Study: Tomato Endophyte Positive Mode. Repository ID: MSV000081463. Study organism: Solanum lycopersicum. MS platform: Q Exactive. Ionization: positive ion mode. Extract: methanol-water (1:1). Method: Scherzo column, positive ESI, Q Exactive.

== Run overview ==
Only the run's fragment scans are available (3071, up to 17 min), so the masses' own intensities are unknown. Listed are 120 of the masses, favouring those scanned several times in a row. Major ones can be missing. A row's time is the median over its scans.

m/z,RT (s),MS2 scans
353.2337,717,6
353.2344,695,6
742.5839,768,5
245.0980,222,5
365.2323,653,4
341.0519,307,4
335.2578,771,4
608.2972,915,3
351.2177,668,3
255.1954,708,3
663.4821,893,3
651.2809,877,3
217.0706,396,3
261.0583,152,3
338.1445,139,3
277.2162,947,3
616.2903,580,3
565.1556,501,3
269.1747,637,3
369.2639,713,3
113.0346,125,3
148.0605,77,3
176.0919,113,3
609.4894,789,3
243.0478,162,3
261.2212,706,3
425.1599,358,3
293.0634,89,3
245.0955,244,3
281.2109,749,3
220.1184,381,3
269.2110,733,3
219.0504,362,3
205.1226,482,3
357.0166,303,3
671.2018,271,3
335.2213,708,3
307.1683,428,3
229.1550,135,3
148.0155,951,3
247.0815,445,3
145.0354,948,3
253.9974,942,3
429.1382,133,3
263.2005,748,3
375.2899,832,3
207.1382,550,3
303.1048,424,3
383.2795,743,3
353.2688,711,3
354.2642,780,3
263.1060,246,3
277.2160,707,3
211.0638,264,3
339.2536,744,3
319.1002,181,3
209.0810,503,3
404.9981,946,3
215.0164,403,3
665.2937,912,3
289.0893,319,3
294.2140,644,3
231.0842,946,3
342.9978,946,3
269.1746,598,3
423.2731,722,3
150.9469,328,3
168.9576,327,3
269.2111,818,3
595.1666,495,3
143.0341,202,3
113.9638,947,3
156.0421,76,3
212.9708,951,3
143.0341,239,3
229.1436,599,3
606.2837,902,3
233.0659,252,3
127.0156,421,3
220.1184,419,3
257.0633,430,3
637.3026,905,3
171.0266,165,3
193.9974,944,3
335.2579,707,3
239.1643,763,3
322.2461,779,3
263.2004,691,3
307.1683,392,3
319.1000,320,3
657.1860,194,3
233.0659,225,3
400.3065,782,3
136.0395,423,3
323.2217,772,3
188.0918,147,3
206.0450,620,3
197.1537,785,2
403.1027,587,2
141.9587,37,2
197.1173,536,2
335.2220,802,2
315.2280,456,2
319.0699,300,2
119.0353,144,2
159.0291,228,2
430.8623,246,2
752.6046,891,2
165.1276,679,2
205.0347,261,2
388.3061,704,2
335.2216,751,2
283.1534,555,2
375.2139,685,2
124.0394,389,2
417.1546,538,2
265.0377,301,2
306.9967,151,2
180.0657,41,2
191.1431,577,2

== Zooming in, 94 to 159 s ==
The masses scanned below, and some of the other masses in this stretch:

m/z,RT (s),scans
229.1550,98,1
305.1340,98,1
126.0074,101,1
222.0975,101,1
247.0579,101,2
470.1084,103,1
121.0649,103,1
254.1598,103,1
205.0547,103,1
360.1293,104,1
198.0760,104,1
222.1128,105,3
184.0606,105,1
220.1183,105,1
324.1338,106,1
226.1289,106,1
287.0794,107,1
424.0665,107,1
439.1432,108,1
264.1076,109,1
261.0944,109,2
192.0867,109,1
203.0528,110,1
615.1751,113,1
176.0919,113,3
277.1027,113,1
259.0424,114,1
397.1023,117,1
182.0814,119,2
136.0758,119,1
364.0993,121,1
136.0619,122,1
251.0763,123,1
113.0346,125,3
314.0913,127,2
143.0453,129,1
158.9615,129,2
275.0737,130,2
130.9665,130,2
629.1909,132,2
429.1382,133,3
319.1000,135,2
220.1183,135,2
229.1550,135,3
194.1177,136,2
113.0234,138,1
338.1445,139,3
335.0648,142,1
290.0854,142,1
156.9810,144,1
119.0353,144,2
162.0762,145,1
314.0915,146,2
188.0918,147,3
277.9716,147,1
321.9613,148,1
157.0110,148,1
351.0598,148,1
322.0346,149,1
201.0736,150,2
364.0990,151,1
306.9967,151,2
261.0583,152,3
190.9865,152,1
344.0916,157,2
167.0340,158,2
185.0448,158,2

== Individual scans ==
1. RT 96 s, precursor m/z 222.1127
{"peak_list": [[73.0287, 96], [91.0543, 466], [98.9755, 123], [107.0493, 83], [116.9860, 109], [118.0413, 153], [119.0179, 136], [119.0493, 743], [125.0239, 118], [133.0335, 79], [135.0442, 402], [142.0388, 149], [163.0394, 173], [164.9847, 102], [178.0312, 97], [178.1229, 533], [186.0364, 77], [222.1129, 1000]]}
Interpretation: C12H16NO3+; most likely C12H15NO3 as [M+H]+. No structure assigned.
Peaks:
- 222.1129: precursor
- 178.1229: C11H16NO+ (loss of CO2)
- 163.0394: C9H7O3+ (loss of C3H9N)
- 135.0442: C8H7O2+ (loss of C4H9NO)
- 125.0239: C6H5O3+ (loss of C6H11N)
- 119.0493: C8H7O+
- 118.0413: C8H6O+•
- 107.0493: C7H7O+
- 91.0543: C7H7+
- 73.0287: C3H5O2+

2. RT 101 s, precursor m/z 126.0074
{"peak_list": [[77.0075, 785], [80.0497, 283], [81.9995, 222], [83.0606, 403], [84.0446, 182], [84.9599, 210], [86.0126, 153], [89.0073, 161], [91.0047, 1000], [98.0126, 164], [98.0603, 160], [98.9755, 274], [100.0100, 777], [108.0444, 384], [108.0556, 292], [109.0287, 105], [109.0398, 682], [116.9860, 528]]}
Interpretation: Precursor loses CO to 98.0126. No confident formula. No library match.

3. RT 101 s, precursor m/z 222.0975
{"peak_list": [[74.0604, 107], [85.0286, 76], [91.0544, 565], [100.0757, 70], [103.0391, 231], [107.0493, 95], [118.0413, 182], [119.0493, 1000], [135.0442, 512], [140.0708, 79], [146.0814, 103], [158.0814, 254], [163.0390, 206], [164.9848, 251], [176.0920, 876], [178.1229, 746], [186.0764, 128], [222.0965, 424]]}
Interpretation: C8H16NO6+; most likely C8H15NO6 as [M+H]+. No structure assigned.

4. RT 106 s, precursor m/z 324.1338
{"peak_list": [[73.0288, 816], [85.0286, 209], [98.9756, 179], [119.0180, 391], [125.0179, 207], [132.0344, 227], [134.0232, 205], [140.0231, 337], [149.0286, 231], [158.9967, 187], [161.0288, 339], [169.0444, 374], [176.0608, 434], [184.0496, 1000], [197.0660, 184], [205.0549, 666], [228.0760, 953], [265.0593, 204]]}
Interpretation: Precursor loses C3H9N to 265.0593. By mass alone: 85.0286 C4H5O2+, 73.0288 C3H5O2+. No confident formula. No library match.

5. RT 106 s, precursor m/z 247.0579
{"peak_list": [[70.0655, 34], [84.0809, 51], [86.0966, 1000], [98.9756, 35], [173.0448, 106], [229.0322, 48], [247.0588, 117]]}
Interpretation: By mass alone: 86.0966 C5H12N+, 84.0809 C5H10N+. Tentative formulas, best first: C9H15N2O2S2+, score 0.09. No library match.

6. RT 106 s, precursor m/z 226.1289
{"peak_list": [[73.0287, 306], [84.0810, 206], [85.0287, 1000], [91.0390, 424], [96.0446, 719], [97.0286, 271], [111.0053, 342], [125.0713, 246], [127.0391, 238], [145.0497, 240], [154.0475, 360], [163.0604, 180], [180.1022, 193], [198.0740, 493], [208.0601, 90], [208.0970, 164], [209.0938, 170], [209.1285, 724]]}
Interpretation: Ion formula probably C8H20NO6+.
Peaks:
- 163.0604: C6H11O5+
- 145.0497: C6H9O4+
- 127.0391: C6H7O3+
- 97.0286: C5H5O2+
- 91.0390: C3H7O3+
- 85.0287: C4H5O2+
- 73.0287: C3H5O2+

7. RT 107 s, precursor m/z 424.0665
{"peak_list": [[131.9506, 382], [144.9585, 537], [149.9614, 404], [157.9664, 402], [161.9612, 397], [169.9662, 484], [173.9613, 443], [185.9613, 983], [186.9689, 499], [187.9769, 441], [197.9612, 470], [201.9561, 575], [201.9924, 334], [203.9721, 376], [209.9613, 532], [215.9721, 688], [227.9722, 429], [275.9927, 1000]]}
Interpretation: Likely inorganic or metal-containing ion.

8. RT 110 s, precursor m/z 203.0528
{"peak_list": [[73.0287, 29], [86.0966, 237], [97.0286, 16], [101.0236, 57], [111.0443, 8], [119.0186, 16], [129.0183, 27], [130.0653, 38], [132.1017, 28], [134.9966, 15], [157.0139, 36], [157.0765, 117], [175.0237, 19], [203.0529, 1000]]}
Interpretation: By mass alone: 157.0765 C10H9N2+, 157.0139 C6H5O5+, 130.0653 C9H8N+, 73.0287 C3H5O2+. No confident formula. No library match.

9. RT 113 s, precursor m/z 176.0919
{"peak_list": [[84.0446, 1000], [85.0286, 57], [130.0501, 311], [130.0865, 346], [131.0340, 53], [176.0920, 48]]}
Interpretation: [M+H]+ of C7H13NO4, probably Poly(gamma-ethyl L-glutamate), CCOC(=O)CCC(N)C(=O)O. Likely class: Carboxylic acids and derivatives.
Peaks:
- 176.0920: precursor
- 131.0340: C5H7O4+ (loss of C2H7N)
- 130.0865: C6H12NO2+ (loss of CH2O2)
- 130.0501: C5H8NO3+ (loss of C2H6O)
- 85.0286: C4H5O2+ (loss of C3H9NO2)
- 84.0446: C4H6NO+ (loss of C3H8O3)
Candidates for C7H13NO4 [M+H]+, with the chance of each:
- 77% Poly(gamma-ethyl L-glutamate), CCOC(=O)CCC(N)C(=O)O
- 23% something else

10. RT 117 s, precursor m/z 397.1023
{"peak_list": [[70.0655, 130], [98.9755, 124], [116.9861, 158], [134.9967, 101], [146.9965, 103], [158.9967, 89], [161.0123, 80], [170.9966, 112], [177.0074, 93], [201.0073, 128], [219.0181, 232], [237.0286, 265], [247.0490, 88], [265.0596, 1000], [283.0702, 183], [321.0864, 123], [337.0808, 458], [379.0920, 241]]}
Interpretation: Likely metal adduct ion.

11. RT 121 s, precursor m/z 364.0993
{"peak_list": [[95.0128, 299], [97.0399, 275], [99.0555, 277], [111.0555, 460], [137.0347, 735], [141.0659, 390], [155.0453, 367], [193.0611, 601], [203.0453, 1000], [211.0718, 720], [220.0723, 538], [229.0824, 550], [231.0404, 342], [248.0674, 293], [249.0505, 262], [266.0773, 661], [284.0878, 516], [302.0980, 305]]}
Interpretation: Tentative formulas, best first: C12H18N3O10+, score 0.63. The first would be C12H17N3O10 as [M+H]+. If C12H18N3O10+: peaks explained: 302.0980 C11H16N3O7+, 284.0878 C11H14N3O6+, 266.0773 C11H12N3O5+, 249.0505 C11H9N2O5+, 248.0674 C11H10N3O4+, 231.0404 C11H7N2O4+, 229.0824 C9H13N2O5+, 220.0723 C10H10N3O3+, 211.0718 C9H11N2O4+, 203.0453 C10H7N2O3+, 193.0611 C9H9N2O3+, 155.0453 C6H7N2O3+, 141.0659 C6H9N2O2+, 137.0347 C6H5N2O2+, 111.0555 C5H7N2O+, 99.0555 C4H7N2O+, 97.0399 C4H5N2O+, 95.0128 C5H3O2+. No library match.

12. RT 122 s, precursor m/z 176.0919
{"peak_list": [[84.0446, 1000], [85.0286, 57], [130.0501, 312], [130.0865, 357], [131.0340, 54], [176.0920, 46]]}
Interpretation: [M+H]+ of C7H13NO4, probably Poly(gamma-ethyl L-glutamate), CCOC(=O)CCC(N)C(=O)O. Likely class: Carboxylic acids and derivatives.
Peaks:
- 176.0920: precursor
- 131.0340: C5H7O4+ (loss of C2H7N)
- 130.0865: C6H12NO2+ (loss of CH2O2)
- 130.0501: C5H8NO3+ (loss of C2H6O)
- 85.0286: C4H5O2+ (loss of C3H9NO2)
- 84.0446: C4H6NO+ (loss of C3H8O3)
Candidates for C7H13NO4 [M+H]+, with the chance of each:
- 77% Poly(gamma-ethyl L-glutamate), CCOC(=O)CCC(N)C(=O)O
- 23% something else

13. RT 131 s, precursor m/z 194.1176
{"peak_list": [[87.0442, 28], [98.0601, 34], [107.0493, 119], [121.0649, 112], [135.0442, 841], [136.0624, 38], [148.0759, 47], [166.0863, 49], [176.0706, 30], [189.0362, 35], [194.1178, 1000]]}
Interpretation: The ion is C11H16NO2+.
Peaks:
- 194.1178: precursor
- 166.0863: C9H12NO2+ (loss of C2H4)
- 148.0759: C9H10NO+ (loss of C2H6O)
- 135.0442: C8H7O2+ (loss of C3H9N)
- 121.0649: C8H9O+ (loss of C3H7NO)
- 107.0493: C7H7O+ (loss of C4H9NO)
- 98.0601: C5H8NO+ (loss of C6H8O)

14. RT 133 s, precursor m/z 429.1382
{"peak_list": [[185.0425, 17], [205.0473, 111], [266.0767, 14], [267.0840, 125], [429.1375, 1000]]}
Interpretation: Tentatively COc1cc(C(O)C(O)CO)cc(OC)c1OC1OC(CO)C(O)C(O)C1O or a related isomer (C17H26O11, [M+Na]+). Likely class: Organooxygen compounds.
Peaks:
- 429.1375: precursor
- 267.0840: C11H16NaO6+
- 266.0767: C11H15NaO6+•
- 205.0473: C9H10NaO4+
- 185.0425: C6H10NaO5+

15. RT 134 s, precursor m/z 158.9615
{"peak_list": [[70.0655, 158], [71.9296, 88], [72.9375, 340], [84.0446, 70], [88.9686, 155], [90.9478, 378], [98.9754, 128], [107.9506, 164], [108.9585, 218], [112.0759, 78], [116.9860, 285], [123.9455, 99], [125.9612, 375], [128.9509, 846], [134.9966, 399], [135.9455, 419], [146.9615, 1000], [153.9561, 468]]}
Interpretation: Likely salt cluster ion.

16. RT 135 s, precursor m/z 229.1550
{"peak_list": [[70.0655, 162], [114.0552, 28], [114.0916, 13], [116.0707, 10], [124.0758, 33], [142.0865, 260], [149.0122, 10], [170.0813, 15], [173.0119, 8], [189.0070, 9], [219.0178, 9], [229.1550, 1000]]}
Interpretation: [M]+ of C11H21N2O3; best candidate, uncertain: Tmap, CC(C(=O)N1CCCC1C(=O)[O-])[N+](C)(C)C.
Peaks:
- 229.1550: precursor
- 170.0813: C8H12NO3+ (loss of C3H9N)
- 142.0865: C7H12NO2+ (loss of C4H9NO)
- 124.0758: C7H10NO+
- 114.0916: C6H12NO+
- 114.0552: C5H8NO2+
- 70.0655: C4H8N+
Candidates for C11H20N2O3 [M]+, with the chance of each:
- 69% Tmap, CC(C(=O)N1CCCC1C(=O)[O-])[N+](C)(C)C
- 31% something else

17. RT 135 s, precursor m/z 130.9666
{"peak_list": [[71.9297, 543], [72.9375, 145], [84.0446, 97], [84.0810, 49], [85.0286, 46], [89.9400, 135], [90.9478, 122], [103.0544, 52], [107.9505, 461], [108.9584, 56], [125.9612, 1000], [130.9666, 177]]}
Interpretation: Likely inorganic or metal-containing ion.

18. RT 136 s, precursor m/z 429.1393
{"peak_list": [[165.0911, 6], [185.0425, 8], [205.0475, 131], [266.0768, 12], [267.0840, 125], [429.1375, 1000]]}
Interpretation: Tentatively COc1cc(C(O)C(O)CO)cc(OC)c1OC1OC(CO)C(O)C(O)C1O or a related isomer (C17H26O11, [M+Na]+). Likely class: Organooxygen compounds.
Peaks:
- 429.1375: precursor
- 267.0840: C11H16NaO6+
- 205.0475: C9H10NaO4+
- 185.0425: C6H10NaO5+
- 165.0911: C10H13O2+

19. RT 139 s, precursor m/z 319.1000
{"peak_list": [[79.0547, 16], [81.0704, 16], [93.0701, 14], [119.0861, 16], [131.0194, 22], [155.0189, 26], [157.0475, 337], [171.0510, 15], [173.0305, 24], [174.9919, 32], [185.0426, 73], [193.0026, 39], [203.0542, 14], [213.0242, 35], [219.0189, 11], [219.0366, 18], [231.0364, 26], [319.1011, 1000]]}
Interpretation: C11H20NaO9+; most likely C11H20O9 as [M+Na]+. No structure assigned.
Peaks:
- 319.1011: precursor
- 213.0242: C5H9O9+
- 185.0426: C6H10NaO5+
- 171.0510: C4H11O7+
- 157.0475: C5H10NaO4+
- 119.0861: C9H11+
- 93.0701: C7H9+
- 81.0704: C6H9+
- 79.0547: C6H7+

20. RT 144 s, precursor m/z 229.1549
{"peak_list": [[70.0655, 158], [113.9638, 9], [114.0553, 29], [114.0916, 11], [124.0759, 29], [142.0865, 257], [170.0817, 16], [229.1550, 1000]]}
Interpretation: [M]+ of C11H21N2O3; best candidate, uncertain: Tmap, CC(C(=O)N1CCCC1C(=O)[O-])[N+](C)(C)C. Likely class: Carboxylic acids and derivatives.
Peaks:
- 229.1550: precursor
- 170.0817: C8H12NO3+ (loss of C3H9N)
- 142.0865: C7H12NO2+ (loss of C4H9NO)
- 124.0759: C7H10NO+
- 114.0916: C6H12NO+
- 114.0553: C5H8NO2+
- 70.0655: C4H8N+
Candidates for C11H20N2O3 [M]+, with the chance of each:
- 69% Tmap, CC(C(=O)N1CCCC1C(=O)[O-])[N+](C)(C)C
- 31% something else

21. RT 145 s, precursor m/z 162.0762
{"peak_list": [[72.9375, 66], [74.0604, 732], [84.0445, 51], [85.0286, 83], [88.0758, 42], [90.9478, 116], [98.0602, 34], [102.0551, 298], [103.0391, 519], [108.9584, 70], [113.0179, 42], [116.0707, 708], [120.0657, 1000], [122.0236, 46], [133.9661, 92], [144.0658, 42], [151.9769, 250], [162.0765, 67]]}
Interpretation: C6H12NO4+; most likely C6H11NO4 as [M+H]+. No structure assigned.
Peaks:
- 162.0765: precursor
- 144.0658: C6H10NO3+ (loss of H2O)
- 120.0657: C4H10NO3+ (loss of C2H2O)
- 116.0707: C5H10NO2+ (loss of CH2O2)
- 103.0391: C4H7O3+ (loss of C2H5NO)
- 102.0551: C4H8NO2+ (loss of C2H4O2)
- 88.0758: C4H10NO+ (loss of C2H2O3)
- 85.0286: C4H5O2+ (loss of C2H7NO2)
- 84.0445: C4H6NO+ (loss of C2H6O3)
- 74.0604: C3H8NO+ (loss of C3H4O3)

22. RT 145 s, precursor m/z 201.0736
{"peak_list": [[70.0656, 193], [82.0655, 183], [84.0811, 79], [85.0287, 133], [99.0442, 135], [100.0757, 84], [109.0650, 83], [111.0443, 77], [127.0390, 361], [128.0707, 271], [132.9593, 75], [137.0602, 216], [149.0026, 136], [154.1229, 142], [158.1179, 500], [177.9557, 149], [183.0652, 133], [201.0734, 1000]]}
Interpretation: Likely inorganic or metal-containing ion. A better scan would help confirm this.

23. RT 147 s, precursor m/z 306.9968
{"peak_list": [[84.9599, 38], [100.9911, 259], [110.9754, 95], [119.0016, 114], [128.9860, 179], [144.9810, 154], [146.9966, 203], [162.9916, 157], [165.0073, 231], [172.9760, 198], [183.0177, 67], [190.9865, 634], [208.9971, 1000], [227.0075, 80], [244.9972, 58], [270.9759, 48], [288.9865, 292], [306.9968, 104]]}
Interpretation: Likely calcium adduct ion: CaC8H11O10+.

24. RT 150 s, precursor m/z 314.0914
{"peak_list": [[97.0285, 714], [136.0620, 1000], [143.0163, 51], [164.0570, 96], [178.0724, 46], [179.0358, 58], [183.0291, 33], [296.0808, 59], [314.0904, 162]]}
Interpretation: Formula C11H15N5O4S, ion [M+H]+. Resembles 5'-Deoxy-5'-(methylsulfinyl)adenosine (CS(=O)CC1OC(n2cnc3c(N)ncnc32)C(O)C1O) but not peak for peak; possibly an isomer.
Peaks:
- 314.0904: precursor
- 178.0724: C7H8N5O+
- 164.0570: C6H6N5O+
- 143.0163: C6H7O2S+
- 136.0620: C5H6N5+
- 97.0285: C5H5O2+

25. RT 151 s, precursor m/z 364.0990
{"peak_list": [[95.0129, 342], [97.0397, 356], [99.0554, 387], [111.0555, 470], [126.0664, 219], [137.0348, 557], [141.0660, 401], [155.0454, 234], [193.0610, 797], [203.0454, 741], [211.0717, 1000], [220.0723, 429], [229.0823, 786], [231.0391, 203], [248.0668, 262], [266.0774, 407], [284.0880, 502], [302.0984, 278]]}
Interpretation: Tentative formulas, best first: C12H18N3O10+, score 0.81. The first would be C12H17N3O10 as [M+H]+. If C12H18N3O10+: fragment formulas: 302.0984 C11H16N3O7+, 284.0880 C11H14N3O6+, 266.0774 C11H12N3O5+, 248.0668 C11H10N3O4+, 229.0823 C9H13N2O5+, 220.0723 C10H10N3O3+, 211.0717 C9H11N2O4+, 203.0454 C10H7N2O3+, 193.0610 C9H9N2O3+, 155.0454 C6H7N2O3+, 141.0660 C6H9N2O2+, 137.0348 C6H5N2O2+, 126.0664 C5H8N3O+, 111.0555 C5H7N2O+, 99.0554 C4H7N2O+, 97.0397 C4H5N2O+, 95.0129 C5H3O2+. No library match.

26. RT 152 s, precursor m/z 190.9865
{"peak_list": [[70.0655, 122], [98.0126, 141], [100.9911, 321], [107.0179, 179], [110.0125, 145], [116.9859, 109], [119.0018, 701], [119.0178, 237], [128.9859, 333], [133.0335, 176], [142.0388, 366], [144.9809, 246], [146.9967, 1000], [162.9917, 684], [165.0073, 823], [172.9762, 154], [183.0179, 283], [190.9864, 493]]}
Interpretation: Likely calcium adduct ion: CaC4H7O6+.

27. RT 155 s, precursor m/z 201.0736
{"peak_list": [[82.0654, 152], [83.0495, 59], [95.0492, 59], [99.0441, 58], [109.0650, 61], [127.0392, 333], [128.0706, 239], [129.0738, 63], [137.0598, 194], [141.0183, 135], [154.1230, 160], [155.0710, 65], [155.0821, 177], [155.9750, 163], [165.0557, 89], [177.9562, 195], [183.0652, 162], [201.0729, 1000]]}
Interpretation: By mass alone: 155.0821 C7H11N2O2+, 127.0392 C6H7O3+, 82.0654 C5H8N+. No confident formula. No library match.

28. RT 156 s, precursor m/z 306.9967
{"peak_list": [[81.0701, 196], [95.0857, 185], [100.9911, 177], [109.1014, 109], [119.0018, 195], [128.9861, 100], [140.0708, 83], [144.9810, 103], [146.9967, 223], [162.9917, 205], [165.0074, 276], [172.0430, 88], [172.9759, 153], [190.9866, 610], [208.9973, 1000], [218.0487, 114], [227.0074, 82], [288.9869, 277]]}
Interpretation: Likely calcium adduct ion: CaC8H11O10+.

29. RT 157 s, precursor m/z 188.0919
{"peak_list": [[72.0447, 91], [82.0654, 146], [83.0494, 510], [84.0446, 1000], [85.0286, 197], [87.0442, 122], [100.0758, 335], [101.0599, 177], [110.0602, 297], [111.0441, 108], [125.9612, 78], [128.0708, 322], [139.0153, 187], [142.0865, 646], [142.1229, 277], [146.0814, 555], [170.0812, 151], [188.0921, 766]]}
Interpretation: The ion is C8H14NO4+.
Peaks:
- 188.0921: precursor
- 170.0812: C8H12NO3+ (loss of H2O)
- 146.0814: C6H12NO3+ (loss of C2H2O)
- 142.0865: C7H12NO2+ (loss of CH2O2)
- 128.0708: C6H10NO2+ (loss of C2H4O2)
- 111.0441: C6H7O2+ (loss of C2H7NO2)
- 110.0602: C6H8NO+ (loss of C2H6O3)
- 101.0599: C5H9O2+ (loss of C3H5NO2)
- 100.0758: C5H10NO+ (loss of C3H4O3)
- 87.0442: C4H7O2+
- 85.0286: C4H5O2+
- 84.0446: C4H6NO+
- 83.0494: C5H7O+
- 82.0654: C5H8N+
- 72.0447: C3H6NO+

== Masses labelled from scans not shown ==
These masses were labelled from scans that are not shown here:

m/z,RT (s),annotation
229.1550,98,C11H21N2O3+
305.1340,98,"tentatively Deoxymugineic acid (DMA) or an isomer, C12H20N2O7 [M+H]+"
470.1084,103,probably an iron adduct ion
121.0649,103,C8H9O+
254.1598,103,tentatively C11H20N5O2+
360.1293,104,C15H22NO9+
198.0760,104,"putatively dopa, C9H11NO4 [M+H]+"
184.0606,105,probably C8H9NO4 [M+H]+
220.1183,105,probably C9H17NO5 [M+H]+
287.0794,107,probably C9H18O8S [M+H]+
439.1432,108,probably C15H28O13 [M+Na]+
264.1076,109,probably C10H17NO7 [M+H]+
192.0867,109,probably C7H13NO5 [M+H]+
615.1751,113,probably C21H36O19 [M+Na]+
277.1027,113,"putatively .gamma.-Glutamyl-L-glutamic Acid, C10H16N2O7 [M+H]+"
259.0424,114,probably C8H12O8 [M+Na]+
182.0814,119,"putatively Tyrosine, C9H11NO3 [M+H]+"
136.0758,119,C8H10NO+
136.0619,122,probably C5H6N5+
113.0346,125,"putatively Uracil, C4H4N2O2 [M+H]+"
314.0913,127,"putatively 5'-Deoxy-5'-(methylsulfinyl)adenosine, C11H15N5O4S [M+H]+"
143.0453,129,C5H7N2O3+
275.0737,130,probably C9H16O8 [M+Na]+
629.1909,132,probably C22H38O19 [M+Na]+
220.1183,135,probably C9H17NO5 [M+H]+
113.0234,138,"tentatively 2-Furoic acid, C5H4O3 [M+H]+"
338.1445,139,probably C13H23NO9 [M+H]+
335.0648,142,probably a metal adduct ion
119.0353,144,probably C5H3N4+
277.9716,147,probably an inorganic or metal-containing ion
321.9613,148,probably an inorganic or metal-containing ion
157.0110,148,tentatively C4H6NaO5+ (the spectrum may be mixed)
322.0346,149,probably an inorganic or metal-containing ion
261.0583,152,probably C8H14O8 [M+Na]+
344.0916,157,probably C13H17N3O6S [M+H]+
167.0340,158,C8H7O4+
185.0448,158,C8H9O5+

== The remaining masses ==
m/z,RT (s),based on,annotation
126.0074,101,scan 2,unassigned
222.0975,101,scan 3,probably C8H15NO6 [M+H]+
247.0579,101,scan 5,unassigned
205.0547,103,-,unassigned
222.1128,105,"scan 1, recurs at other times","probably C12H15NO3 [M+H]+ (perhaps background, or a peak's tail)"
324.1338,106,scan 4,unassigned
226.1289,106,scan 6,tentatively C8H20NO6+
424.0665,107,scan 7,probably an inorganic or metal-containing ion
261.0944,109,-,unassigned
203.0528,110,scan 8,unassigned
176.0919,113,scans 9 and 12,"likely Poly(gamma-ethyl L-glutamate), C7H13NO4 [M+H]+"
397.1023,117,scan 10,probably a metal adduct ion
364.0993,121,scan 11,unassigned
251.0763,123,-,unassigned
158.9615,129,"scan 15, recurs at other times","probably a salt cluster ion (perhaps background, or a peak's tail)"
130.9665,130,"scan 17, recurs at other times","probably an inorganic or metal-containing ion (perhaps background, or a peak's tail)"
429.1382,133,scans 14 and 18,"tentatively COc1cc(C(O)C(O)CO)cc(OC)c1OC1OC(CO)C(O)C(O)C1O or an isomer, C17H26O11 [M+Na]+"
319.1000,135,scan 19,probably C11H20O9 [M+Na]+
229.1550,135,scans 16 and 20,"tentatively Tmap, C11H21N2O3 [M]+"
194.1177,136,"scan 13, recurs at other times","C11H16NO2+ (perhaps background, or a peak's tail)"
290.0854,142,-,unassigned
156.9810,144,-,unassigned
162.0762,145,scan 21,probably C6H11NO4 [M+H]+
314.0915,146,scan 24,"tentatively 5'-Deoxy-5'-(methylsulfinyl)adenosine or an isomer, C11H15N5O4S [M+H]+"
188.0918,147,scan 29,C8H14NO4+
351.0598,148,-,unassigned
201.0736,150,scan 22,probably an inorganic or metal-containing ion
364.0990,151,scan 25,unassigned
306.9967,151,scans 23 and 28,probably a calcium adduct ion
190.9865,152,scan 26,probably a calcium adduct ion